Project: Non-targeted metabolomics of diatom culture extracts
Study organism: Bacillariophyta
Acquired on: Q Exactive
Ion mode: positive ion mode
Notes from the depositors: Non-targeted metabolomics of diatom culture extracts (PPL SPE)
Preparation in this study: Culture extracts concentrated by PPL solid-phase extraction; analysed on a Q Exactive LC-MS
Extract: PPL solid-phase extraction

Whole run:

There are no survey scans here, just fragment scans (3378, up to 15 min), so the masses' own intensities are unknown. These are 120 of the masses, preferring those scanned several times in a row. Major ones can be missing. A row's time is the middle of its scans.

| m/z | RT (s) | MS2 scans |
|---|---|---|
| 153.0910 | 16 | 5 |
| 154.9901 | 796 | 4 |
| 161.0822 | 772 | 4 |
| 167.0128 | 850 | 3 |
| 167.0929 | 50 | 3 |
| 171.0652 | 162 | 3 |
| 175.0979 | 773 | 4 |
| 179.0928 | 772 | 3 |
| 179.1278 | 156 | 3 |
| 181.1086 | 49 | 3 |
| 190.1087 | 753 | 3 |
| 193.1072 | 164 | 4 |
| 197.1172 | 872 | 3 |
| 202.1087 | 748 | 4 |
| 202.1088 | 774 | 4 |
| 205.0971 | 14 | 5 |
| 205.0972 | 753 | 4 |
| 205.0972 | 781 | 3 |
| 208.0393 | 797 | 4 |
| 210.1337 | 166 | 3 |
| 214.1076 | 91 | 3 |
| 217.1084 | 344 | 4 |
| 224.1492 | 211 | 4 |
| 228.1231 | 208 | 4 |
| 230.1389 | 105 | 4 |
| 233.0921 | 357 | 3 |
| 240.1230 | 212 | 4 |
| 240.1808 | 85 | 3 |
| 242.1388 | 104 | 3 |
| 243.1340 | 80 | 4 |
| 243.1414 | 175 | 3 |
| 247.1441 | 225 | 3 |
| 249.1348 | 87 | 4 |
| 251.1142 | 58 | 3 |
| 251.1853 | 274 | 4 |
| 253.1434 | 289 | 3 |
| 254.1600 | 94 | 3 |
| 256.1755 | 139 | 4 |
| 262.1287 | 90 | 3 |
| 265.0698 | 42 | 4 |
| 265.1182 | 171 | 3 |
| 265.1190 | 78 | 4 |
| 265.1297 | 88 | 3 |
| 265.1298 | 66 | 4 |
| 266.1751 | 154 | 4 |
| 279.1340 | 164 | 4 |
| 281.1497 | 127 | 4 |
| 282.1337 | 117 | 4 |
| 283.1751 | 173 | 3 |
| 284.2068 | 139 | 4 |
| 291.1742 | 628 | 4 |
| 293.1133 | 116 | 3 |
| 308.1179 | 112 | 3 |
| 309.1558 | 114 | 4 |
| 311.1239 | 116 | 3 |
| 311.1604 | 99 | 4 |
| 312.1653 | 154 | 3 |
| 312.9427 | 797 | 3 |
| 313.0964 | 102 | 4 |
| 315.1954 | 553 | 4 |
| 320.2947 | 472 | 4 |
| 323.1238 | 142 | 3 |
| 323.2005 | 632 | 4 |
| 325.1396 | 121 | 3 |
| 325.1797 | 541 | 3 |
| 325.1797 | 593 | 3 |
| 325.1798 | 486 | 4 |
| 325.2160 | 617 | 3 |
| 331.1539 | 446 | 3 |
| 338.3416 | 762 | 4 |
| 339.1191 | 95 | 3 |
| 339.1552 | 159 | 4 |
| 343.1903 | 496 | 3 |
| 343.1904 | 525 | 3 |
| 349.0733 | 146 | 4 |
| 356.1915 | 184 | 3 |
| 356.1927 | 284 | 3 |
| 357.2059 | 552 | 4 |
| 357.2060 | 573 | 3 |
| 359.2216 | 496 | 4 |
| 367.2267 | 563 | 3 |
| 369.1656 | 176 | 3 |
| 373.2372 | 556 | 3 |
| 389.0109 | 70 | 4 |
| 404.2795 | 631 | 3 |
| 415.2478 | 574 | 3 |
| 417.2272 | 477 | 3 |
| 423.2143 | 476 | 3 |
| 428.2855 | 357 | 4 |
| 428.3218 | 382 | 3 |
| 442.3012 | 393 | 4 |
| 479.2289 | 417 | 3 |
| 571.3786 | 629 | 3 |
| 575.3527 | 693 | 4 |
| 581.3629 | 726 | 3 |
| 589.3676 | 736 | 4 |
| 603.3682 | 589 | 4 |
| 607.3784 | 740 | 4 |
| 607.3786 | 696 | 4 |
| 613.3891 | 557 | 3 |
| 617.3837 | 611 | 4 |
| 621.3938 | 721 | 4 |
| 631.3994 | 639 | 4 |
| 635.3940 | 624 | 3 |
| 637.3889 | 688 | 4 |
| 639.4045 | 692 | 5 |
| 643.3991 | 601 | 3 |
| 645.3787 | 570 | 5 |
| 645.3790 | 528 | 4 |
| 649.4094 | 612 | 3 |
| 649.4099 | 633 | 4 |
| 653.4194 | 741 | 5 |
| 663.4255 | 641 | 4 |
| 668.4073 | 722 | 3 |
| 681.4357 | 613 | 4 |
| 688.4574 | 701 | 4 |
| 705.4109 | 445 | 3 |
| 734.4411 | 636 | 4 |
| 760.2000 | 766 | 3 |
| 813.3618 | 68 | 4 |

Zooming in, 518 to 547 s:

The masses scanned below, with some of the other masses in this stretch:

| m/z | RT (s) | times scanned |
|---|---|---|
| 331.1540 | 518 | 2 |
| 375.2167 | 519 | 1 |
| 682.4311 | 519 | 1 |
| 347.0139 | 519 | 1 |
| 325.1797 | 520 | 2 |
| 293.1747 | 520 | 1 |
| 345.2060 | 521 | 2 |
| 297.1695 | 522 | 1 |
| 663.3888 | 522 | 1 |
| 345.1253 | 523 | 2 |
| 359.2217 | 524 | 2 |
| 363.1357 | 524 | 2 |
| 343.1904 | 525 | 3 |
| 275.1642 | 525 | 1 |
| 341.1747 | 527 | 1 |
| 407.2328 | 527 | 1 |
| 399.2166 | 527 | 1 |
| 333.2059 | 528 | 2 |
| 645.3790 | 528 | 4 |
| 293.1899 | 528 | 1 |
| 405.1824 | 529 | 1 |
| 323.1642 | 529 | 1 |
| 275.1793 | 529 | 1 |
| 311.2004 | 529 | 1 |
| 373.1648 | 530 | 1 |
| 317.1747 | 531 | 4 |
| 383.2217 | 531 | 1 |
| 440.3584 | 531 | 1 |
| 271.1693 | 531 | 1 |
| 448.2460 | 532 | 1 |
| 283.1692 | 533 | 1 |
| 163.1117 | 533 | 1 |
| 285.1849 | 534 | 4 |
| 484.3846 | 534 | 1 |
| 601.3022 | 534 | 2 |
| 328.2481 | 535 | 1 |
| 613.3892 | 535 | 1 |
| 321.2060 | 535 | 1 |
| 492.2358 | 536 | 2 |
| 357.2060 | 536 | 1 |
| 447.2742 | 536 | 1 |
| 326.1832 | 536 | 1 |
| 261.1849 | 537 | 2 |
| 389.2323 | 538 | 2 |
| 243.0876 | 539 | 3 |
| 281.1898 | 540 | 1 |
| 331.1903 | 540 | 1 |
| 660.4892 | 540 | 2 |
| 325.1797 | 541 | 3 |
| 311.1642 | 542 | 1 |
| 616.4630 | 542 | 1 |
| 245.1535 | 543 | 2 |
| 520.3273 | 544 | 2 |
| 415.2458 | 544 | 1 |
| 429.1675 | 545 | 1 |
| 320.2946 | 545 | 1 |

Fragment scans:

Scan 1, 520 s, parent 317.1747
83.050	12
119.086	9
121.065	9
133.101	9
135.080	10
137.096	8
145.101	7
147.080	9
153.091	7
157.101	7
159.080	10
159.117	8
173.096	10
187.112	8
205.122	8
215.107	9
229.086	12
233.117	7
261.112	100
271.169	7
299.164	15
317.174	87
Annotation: The ion is C19H25O4+.
Fragment ions: 317.174: C19H25O4+ (precursor) | 299.164: C19H23O3+ (loss of H2O) | 271.169: C18H23O2+ (loss of CH2O2) | 261.112: C15H17O4+ (loss of C4H8) | 233.117: C14H17O3+ (loss of C5H8O) | 229.086: C14H13O3+ (loss of C5H12O) | 215.107: C14H15O2+ | 205.122: C13H17O2+ | 187.112: C13H15O+ | 173.096: C12H13O+ | 159.117: C12H15+ | 159.080: C11H11O+ | 157.101: C12H13+ | 153.091: C9H13O2+ | 147.080: C10H11O+ | 137.096: C9H13O+ | 121.065: C8H9O+ | 119.086: C9H11+ | 83.050: C5H7O+

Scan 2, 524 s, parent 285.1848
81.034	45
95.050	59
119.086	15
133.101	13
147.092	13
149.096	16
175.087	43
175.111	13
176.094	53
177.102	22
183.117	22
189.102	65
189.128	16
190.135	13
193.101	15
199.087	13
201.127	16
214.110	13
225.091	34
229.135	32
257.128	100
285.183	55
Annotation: Best ion formula, uncertain: C19H25O2+. A better scan would help confirm this.

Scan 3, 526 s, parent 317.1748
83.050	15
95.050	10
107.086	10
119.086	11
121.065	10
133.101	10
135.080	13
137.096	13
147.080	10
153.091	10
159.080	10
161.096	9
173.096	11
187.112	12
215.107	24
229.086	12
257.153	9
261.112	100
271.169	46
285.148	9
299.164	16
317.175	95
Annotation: The ion is C19H25O4+.
Fragment ions: 317.175: C19H25O4+ (precursor) | 299.164: C19H23O3+ (loss of H2O) | 285.148: C18H21O3+ (loss of CH4O) | 271.169: C18H23O2+ (loss of CH2O2) | 261.112: C15H17O4+ (loss of C4H8) | 257.153: C17H21O2+ (loss of C2H4O2) | 229.086: C14H13O3+ (loss of C5H12O) | 215.107: C14H15O2+ | 187.112: C13H15O+ | 173.096: C12H13O+ | 161.096: C11H13O+ | 159.080: C11H11O+ | 153.091: C9H13O2+ | 147.080: C10H11O+ | 137.096: C9H13O+ | 121.065: C8H9O+ | 119.086: C9H11+ | 107.086: C8H11+ | 95.050: C6H7O+ | 83.050: C5H7O+

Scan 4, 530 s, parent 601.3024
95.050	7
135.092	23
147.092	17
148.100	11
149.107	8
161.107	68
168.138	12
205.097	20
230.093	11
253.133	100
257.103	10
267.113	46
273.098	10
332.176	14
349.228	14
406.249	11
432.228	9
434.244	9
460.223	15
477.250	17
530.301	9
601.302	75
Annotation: Low-mass fragments fit 168.138 C10H18NO+, 161.107 C10H13N2+, 147.092 C9H11N2+, 95.050 C6H7O+. Formula candidates: C34H41N4O6+, score 0.17. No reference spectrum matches.

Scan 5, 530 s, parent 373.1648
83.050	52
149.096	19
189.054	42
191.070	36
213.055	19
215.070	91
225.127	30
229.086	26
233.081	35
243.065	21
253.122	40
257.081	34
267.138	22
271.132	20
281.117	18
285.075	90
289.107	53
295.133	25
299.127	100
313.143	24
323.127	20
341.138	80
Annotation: The ion is C21H25O6+.
Fragment ions: 341.138: C20H21O5+ (loss of CH4O) | 323.127: C20H19O4+ | 313.143: C19H21O4+ (loss of C2H4O2) | 299.127: C18H19O4+ (loss of C3H6O2) | 295.133: C19H19O3+ (loss of C2H6O3) | 289.107: C16H17O5+ (loss of C5H8O) | 285.075: C16H13O5+ (loss of C5H12O) | 281.117: C18H17O3+ (loss of C3H8O3) | 271.132: C17H19O3+ | 267.138: C18H19O2+ | 257.081: C15H13O4+ | 253.122: C17H17O2+ | 243.065: C14H11O4+ | 233.081: C13H13O4+ | 229.086: C14H13O3+ | 225.127: C16H17O+ | 215.070: C13H11O3+ | 213.055: C13H9O3+ | 191.070: C11H11O3+ | 189.054: C11H9O3+ | 83.050: C5H7O+

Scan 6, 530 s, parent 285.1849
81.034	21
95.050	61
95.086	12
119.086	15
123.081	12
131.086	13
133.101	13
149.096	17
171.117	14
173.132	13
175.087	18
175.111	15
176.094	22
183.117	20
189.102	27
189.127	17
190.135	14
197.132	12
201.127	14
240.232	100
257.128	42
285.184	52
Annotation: Best ion formula, uncertain: C19H25O2+.
Fragment ions: 285.184: C19H25O2+ (precursor) | 201.127: C14H17O+ (loss of C5H8O) | 197.132: C15H17+ (loss of C4H8O2) | 190.135: C13H18O+• | 189.127: C13H17O+ (loss of C6H8O) | 183.117: C14H15+ | 175.111: C12H15O+ | 173.132: C13H17+ | 171.117: C13H15+ | 131.086: C10H11+ | 119.086: C9H11+ | 95.086: C7H11+ | 95.050: C6H7O+ | 81.034: C5H5O+

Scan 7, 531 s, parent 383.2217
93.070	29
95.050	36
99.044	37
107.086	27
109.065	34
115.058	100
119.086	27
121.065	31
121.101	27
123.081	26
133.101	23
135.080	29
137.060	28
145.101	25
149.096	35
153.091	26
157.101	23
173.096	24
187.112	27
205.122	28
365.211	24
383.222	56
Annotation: Likely formula C24H30O4 ([M+H]+, ion C24H31O4+).
Fragment ions: 383.222: C24H31O4+ (precursor) | 365.211: C24H29O3+ (loss of H2O) | 205.122: C13H17O2+ | 187.112: C13H15O+ | 173.096: C12H13O+ | 157.101: C12H13+ | 153.091: C9H13O2+ | 137.060: C8H9O2+ | 121.065: C8H9O+ | 119.086: C9H11+ | 109.065: C7H9O+ | 107.086: C8H11+ | 99.044: C5H7O2+ | 95.050: C6H7O+ | 93.070: C7H9+

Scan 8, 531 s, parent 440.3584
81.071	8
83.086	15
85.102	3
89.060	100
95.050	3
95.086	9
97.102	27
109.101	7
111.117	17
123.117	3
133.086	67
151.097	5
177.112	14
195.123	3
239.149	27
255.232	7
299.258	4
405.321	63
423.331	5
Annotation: Likely formula C22H46O7 ([M+NH4]+, ion C22H50NO7+).
Fragment ions: 423.331: C22H47O7+ (loss of NH3) | 405.321: C22H45O6+ (loss of H2O + NH3) | 239.149: C10H23O6+ | 177.112: C8H17O4+ | 151.097: C6H15O4+ | 111.117: C8H15+ | 109.101: C8H13+ | 97.102: C7H13+ | 95.086: C7H11+ | 89.060: C4H9O2+ | 83.086: C6H11+ | 81.071: C6H9+

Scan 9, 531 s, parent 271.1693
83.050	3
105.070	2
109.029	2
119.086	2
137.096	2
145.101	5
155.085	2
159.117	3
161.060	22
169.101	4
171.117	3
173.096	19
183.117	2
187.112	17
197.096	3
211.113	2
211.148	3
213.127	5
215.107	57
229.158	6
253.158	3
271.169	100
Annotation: The ion is C18H23O2+.
Fragment ions: 271.169: C18H23O2+ (precursor) | 253.158: C18H21O+ (loss of H2O) | 229.158: C16H21O+ (loss of C2H2O) | 215.107: C14H15O2+ (loss of C4H8) | 213.127: C15H17O+ (loss of C3H6O) | 211.148: C16H19+ (loss of C2H4O2) | 197.096: C14H13O+ (loss of C4H10O) | 187.112: C13H15O+ (loss of C5H8O) | 173.096: C12H13O+ (loss of C6H10O) | 171.117: C13H15+ | 169.101: C13H13+ | 161.060: C10H9O2+ | 159.117: C12H15+ | 83.050: C5H7O+

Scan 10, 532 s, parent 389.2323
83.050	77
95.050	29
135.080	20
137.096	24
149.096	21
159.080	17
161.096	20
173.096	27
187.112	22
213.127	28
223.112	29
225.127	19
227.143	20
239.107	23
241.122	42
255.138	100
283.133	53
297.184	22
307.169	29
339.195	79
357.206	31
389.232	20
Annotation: Likely formula C23H32O5 ([M+H]+, ion C23H33O5+).
Fragment ions: 389.232: C23H33O5+ (precursor) | 357.206: C22H29O4+ (loss of CH4O) | 339.195: C22H27O3+ | 307.169: C21H23O2+ | 297.184: C20H25O2+ (loss of C3H8O3) | 255.138: C17H19O2+ | 241.122: C16H17O2+ | 227.143: C16H19O+ | 225.127: C16H17O+ | 213.127: C15H17O+ | 187.112: C13H15O+ | 173.096: C12H13O+ | 161.096: C11H13O+ | 159.080: C11H11O+ | 137.096: C9H13O+ | 95.050: C6H7O+ | 83.050: C5H7O+

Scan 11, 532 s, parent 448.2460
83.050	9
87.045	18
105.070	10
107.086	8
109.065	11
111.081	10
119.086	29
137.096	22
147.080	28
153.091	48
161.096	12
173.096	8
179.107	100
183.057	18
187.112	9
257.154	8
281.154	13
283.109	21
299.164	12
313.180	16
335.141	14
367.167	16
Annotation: Low-mass fragments fit 153.091 C9H13O2+, 137.096 C9H13O+, 119.086 C9H11+, 111.081 C7H11O+, 109.065 C7H9O+, 107.086 C8H11+, 105.070 C8H9+, 87.045 C4H7O2+. Formula candidates: C21H39NO7P+, score 0.36. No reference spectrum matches.

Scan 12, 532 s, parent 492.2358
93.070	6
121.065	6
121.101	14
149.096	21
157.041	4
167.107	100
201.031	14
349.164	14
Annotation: Low-mass fragments fit 121.065 C8H9O+, 93.070 C7H9+. Formula candidates: C22H39NO9P+, score 0.41; C27H35NNaO6+, score 0.08. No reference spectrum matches.

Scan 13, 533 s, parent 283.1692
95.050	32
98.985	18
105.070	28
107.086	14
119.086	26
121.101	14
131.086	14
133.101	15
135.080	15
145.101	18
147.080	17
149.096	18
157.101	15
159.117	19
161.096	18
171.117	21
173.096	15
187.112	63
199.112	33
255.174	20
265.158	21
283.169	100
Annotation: The ion is C19H23O2+.
Fragment ions: 283.169: C19H23O2+ (precursor) | 265.158: C19H21O+ (loss of H2O) | 255.174: C18H23O+ (loss of CO) | 199.112: C14H15O+ (loss of C5H8O) | 187.112: C13H15O+ (loss of C6H8O) | 173.096: C12H13O+ | 171.117: C13H15+ | 161.096: C11H13O+ | 159.117: C12H15+ | 157.101: C12H13+ | 147.080: C10H11O+ | 131.086: C10H11+ | 119.086: C9H11+ | 107.086: C8H11+ | 105.070: C8H9+ | 95.050: C6H7O+

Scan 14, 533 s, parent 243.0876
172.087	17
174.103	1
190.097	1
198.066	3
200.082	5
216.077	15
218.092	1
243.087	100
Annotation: [M+H]+, C12H10N4O2, Cc1cc2nc3nc(O)nc(O)c3nc2cc1C, lumichrome [level 2].
Fragment ions: 243.087: C12H11N4O2+ (precursor) | 216.077: C11H10N3O2+ (loss of HCN) | 200.082: C11H10N3O+ (loss of HNCO) | 198.066: C11H8N3O+ (loss of CH3NO) | 172.087: C10H10N3+ (loss of C2HNO2)

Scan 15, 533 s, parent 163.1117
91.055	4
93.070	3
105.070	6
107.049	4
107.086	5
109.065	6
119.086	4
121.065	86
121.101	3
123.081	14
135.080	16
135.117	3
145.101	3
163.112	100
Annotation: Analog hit: 2-Methyl-5-(prop-1-en-2-yl)cyclohex-3-enone | C=C(C)C1C=CC(C)C(=O)C1 | [M+H]+ | delta +12.0000 | +C. Formula C11H14O, [M+H]+. The formula is firmer than the structure.
Fragment ions: 163.112: C11H15O+ (precursor) | 135.117: C10H15+ (loss of CO) | 121.065: C8H9O+ (loss of C3H6) | 119.086: C9H11+ (loss of C2H4O) | 109.065: C7H9O+ (loss of C4H6) | 107.086: C8H11+ (loss of C3H4O) | 107.049: C7H7O+ (loss of C4H8) | 105.070: C8H9+ (loss of C3H6O) | 93.070: C7H9+ (loss of C4H6O) | 91.055: C7H7+ (loss of C4H8O)

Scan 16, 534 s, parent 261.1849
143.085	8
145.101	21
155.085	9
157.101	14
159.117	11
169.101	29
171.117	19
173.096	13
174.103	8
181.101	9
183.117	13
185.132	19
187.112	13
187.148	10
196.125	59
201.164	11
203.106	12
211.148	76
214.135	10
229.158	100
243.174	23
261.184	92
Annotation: The ion is C17H25O2+.
Fragment ions: 261.184: C17H25O2+ (precursor) | 243.174: C17H23O+ (loss of H2O) | 229.158: C16H21O+ (loss of CH4O) | 211.148: C16H19+ | 203.106: C13H15O2+ (loss of C4H10) | 201.164: C15H21+ (loss of C2H4O2) | 196.125: C15H16+• | 187.148: C14H19+ (loss of C3H6O2) | 187.112: C13H15O+ (loss of C4H10O) | 185.132: C14H17+ (loss of C3H8O2) | 183.117: C14H15+ | 181.101: C14H13+ | 173.096: C12H13O+ (loss of C5H12O) | 171.117: C13H15+ (loss of C4H10O2) | 159.117: C12H15+ | 157.101: C12H13+ | 143.085: C11H11+

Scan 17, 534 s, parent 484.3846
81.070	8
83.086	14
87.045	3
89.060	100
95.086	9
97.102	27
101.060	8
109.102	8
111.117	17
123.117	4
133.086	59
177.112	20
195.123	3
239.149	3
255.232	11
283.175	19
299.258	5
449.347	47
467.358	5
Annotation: Likely formula C24H50O8 ([M+NH4]+, ion C24H54NO8+).
Chance of each structure for C24H50O8 [M+NH4]+: 0.48 CCCCCCCCCCC(O)COCCOCCOCCOCCOCCOCCO | 0.04 OCCCCCCCCCCCCOCCOCCOCCOCCOCCOCCO | 0.48 none of these
Fragment ions: 467.358: C24H51O8+ (loss of NH3) | 449.347: C24H49O7+ (loss of H2O + NH3) | 283.175: C12H27O7+ | 255.232: C16H31O2+ | 177.112: C8H17O4+ | 111.117: C8H15+ | 109.102: C8H13+ | 101.060: C5H9O2+ | 97.102: C7H13+ | 95.086: C7H11+ | 89.060: C4H9O2+ | 83.086: C6H11+ | 81.070: C6H9+

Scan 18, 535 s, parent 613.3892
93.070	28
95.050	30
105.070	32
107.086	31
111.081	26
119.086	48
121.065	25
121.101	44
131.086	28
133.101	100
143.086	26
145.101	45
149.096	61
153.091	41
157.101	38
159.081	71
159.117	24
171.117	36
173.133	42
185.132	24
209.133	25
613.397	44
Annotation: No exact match. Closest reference: Astaxanthin, CC(C=CC=C(C)C=CC1C(C)C(=O)C(=O)CC1(C)C)=CC=CC=C(C)C=CC=C(C)C=CC1C(C)C(=O)C(=O)CC1(C)C ([M+H]+ 597.3938), shifted by +15.9949 (+O). Formula C40H52O5, [M+H]+. The scaffold is a hypothesis.
Fragment ions: 209.133: C16H17+ | 185.132: C14H17+ | 173.133: C13H17+ | 171.117: C13H15+ | 159.117: C12H15+ | 159.081: C11H11O+ | 157.101: C12H13+ | 153.091: C9H13O2+ | 143.086: C11H11+ | 131.086: C10H11+ | 121.065: C8H9O+ | 119.086: C9H11+ | 111.081: C7H11O+ | 107.086: C8H11+ | 105.070: C8H9+ | 95.050: C6H7O+ | 93.070: C7H9+

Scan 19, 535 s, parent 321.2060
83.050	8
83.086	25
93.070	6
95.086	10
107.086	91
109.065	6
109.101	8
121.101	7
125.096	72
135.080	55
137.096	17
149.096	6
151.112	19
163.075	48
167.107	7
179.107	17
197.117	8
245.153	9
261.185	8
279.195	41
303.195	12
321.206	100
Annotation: Likely formula C19H28O4 ([M+H]+, ion C19H29O4+).
Fragment ions: 321.206: C19H29O4+ (precursor) | 279.195: C17H27O3+ (loss of C2H2O) | 261.185: C17H25O2+ (loss of C2H4O2) | 245.153: C16H21O2+ (loss of C3H8O2) | 197.117: C11H17O3+ | 179.107: C11H15O2+ | 167.107: C10H15O2+ | 163.075: C10H11O2+ | 151.112: C10H15O+ | 137.096: C9H13O+ | 125.096: C8H13O+ | 109.101: C8H13+ | 109.065: C7H9O+ | 107.086: C8H11+ | 95.086: C7H11+ | 93.070: C7H9+ | 83.086: C6H11+ | 83.050: C5H7O+

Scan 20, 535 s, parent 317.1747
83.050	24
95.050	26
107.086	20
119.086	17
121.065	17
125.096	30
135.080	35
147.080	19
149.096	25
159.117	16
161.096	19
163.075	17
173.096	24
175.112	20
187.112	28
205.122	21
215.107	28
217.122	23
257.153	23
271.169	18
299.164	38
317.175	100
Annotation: The ion is C19H25O4+.
Fragment ions: 317.175: C19H25O4+ (precursor) | 299.164: C19H23O3+ (loss of H2O) | 271.169: C18H23O2+ (loss of CH2O2) | 257.153: C17H21O2+ (loss of C2H4O2) | 217.122: C14H17O2+ | 215.107: C14H15O2+ | 205.122: C13H17O2+ | 187.112: C13H15O+ | 175.112: C12H15O+ | 173.096: C12H13O+ | 163.075: C10H11O2+ | 161.096: C11H13O+ | 159.117: C12H15+ | 147.080: C10H11O+ | 125.096: C8H13O+ | 121.065: C8H9O+ | 119.086: C9H11+ | 107.086: C8H11+ | 95.050: C6H7O+ | 83.050: C5H7O+

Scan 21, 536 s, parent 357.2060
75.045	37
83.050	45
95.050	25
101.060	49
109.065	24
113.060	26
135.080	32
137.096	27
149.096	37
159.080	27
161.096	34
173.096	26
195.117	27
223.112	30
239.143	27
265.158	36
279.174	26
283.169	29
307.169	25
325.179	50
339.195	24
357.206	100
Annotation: The ion is C22H29O4+.
Fragment ions: 357.206: C22H29O4+ (precursor) | 307.169: C21H23O2+ | 283.169: C19H23O2+ (loss of C3H6O2) | 279.174: C20H23O+ (loss of C2H6O3) | 265.158: C19H21O+ (loss of C3H8O3) | 239.143: C17H19O+ | 223.112: C16H15O+ | 195.117: C15H15+ | 173.096: C12H13O+ | 161.096: C11H13O+ | 159.080: C11H11O+ | 137.096: C9H13O+ | 113.060: C6H9O2+ | 109.065: C7H9O+ | 101.060: C5H9O2+ | 95.050: C6H7O+ | 83.050: C5H7O+ | 75.045: C3H7O2+

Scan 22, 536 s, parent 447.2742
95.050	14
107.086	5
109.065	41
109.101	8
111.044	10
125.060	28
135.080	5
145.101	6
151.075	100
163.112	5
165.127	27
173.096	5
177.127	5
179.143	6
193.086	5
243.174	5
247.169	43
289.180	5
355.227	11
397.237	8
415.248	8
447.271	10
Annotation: The ion is C26H39O6+.
Fragment ions: 447.271: C26H39O6+ (precursor) | 415.248: C25H35O5+ (loss of CH4O) | 397.237: C25H33O4+ | 355.227: C23H31O3+ (loss of C3H8O3) | 289.180: C18H25O3+ | 247.169: C16H23O2+ | 243.174: C17H23O+ | 193.086: C11H13O3+ | 179.143: C12H19O+ | 177.127: C12H17O+ | 173.096: C12H13O+ | 165.127: C11H17O+ | 163.112: C11H15O+ | 151.075: C9H11O2+ | 125.060: C7H9O2+ | 111.044: C6H7O2+ | 109.101: C8H13+ | 109.065: C7H9O+ | 107.086: C8H11+ | 95.050: C6H7O+

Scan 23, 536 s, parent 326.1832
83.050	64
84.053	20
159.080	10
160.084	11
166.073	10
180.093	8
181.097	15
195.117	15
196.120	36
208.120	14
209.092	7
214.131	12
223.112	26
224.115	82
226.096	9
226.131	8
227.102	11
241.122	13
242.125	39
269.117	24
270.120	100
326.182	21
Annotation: The ion is C21H25O3+. The selected precursor is its M+1 isotope peak.

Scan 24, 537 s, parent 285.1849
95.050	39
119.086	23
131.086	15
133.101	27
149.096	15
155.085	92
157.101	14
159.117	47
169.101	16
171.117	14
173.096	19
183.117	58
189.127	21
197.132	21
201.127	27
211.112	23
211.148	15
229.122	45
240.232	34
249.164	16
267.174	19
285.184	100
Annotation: The ion is C19H25O2+.
Fragment ions: 285.184: C19H25O2+ (precursor) | 267.174: C19H23O+ (loss of H2O) | 249.164: C19H21+ (loss of 2 H2O) | 229.122: C15H17O2+ (loss of C4H8) | 211.148: C16H19+ (loss of C3H6O2) | 211.112: C15H15O+ (loss of C4H10O) | 201.127: C14H17O+ (loss of C5H8O) | 197.132: C15H17+ (loss of C4H8O2) | 189.127: C13H17O+ (loss of C6H8O) | 183.117: C14H15+ | 173.096: C12H13O+ | 171.117: C13H15+ | 169.101: C13H13+ | 159.117: C12H15+ | 157.101: C12H13+ | 155.085: C12H11+ | 131.086: C10H11+ | 119.086: C9H11+ | 95.050: C6H7O+

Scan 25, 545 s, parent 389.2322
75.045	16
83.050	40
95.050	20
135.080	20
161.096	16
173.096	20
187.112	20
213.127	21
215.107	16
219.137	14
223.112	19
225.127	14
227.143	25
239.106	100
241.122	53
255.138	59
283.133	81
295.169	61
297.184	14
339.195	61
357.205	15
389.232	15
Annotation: Likely formula C23H32O5 ([M+H]+, ion C23H33O5+).
Fragment ions: 389.232: C23H33O5+ (precursor) | 357.205: C22H29O4+ (loss of CH4O) | 339.195: C22H27O3+ | 297.184: C20H25O2+ (loss of C3H8O3) | 295.169: C20H23O2+ | 255.138: C17H19O2+ | 241.122: C16H17O2+ | 227.143: C16H19O+ | 225.127: C16H17O+ | 219.137: C14H19O2+ | 215.107: C14H15O2+ | 213.127: C15H17O+ | 187.112: C13H15O+ | 173.096: C12H13O+ | 161.096: C11H13O+ | 95.050: C6H7O+ | 83.050: C5H7O+ | 75.045: C3H7O2+

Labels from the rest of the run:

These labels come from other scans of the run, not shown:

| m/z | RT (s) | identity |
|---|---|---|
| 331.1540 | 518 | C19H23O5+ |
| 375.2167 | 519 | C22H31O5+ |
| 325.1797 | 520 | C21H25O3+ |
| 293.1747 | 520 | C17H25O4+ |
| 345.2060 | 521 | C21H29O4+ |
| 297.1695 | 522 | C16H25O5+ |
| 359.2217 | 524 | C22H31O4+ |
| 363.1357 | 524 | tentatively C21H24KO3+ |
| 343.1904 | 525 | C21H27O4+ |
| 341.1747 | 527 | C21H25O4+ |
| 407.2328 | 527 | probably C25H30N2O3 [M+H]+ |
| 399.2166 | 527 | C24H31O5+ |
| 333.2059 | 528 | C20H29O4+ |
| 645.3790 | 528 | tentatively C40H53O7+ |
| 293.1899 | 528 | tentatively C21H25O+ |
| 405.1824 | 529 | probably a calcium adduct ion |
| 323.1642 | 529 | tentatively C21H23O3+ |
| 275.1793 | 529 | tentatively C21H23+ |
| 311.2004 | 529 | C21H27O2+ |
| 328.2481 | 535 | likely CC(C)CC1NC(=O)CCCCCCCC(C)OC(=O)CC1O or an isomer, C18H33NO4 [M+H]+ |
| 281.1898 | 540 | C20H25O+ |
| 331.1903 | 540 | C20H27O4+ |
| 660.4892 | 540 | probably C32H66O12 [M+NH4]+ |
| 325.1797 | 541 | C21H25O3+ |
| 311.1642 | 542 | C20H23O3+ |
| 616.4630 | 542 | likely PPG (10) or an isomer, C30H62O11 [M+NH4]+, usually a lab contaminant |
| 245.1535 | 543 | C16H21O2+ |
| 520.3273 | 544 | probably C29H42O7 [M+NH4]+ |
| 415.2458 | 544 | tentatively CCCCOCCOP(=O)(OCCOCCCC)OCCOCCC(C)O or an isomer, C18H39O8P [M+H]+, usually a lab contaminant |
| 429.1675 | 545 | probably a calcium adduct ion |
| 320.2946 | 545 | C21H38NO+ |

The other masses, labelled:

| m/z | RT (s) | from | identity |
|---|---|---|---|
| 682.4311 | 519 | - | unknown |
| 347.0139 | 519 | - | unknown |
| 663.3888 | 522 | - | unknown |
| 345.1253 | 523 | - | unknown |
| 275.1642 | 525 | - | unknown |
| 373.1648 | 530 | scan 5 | C21H25O6+ |
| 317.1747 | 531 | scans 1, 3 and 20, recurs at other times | C19H25O4+ (perhaps background, or a peak's tail) |
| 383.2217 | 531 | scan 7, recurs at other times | probably C24H30O4 [M+H]+ (perhaps background, or a peak's tail) |
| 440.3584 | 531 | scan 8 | probably C22H46O7 [M+NH4]+ |
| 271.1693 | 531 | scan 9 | C18H23O2+ |
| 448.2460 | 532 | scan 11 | unknown |
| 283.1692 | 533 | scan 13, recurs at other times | C19H23O2+ (perhaps background, or a peak's tail) |
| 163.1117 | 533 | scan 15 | probably C11H14O [M+H]+ |
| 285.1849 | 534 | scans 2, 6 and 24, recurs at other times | tentatively C19H25O2+ (perhaps background, or a peak's tail) |
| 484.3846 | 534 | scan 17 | probably C24H50O8 [M+NH4]+ |
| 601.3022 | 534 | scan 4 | unknown |
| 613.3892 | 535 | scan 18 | probably C40H52O5 [M+H]+ |
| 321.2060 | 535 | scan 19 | probably C19H28O4 [M+H]+ |
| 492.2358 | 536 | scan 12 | unknown |
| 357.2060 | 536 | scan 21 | C22H29O4+ |
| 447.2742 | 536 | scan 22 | C26H39O6+ |
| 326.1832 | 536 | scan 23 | perhaps an isotope peak of C21H25O3+ |
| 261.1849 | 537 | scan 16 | C17H25O2+ |
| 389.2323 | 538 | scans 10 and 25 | probably C23H32O5 [M+H]+ |
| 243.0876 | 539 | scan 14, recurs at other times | putatively lumichrome, C12H10N4O2 [M+H]+ (perhaps background, or a peak's tail) |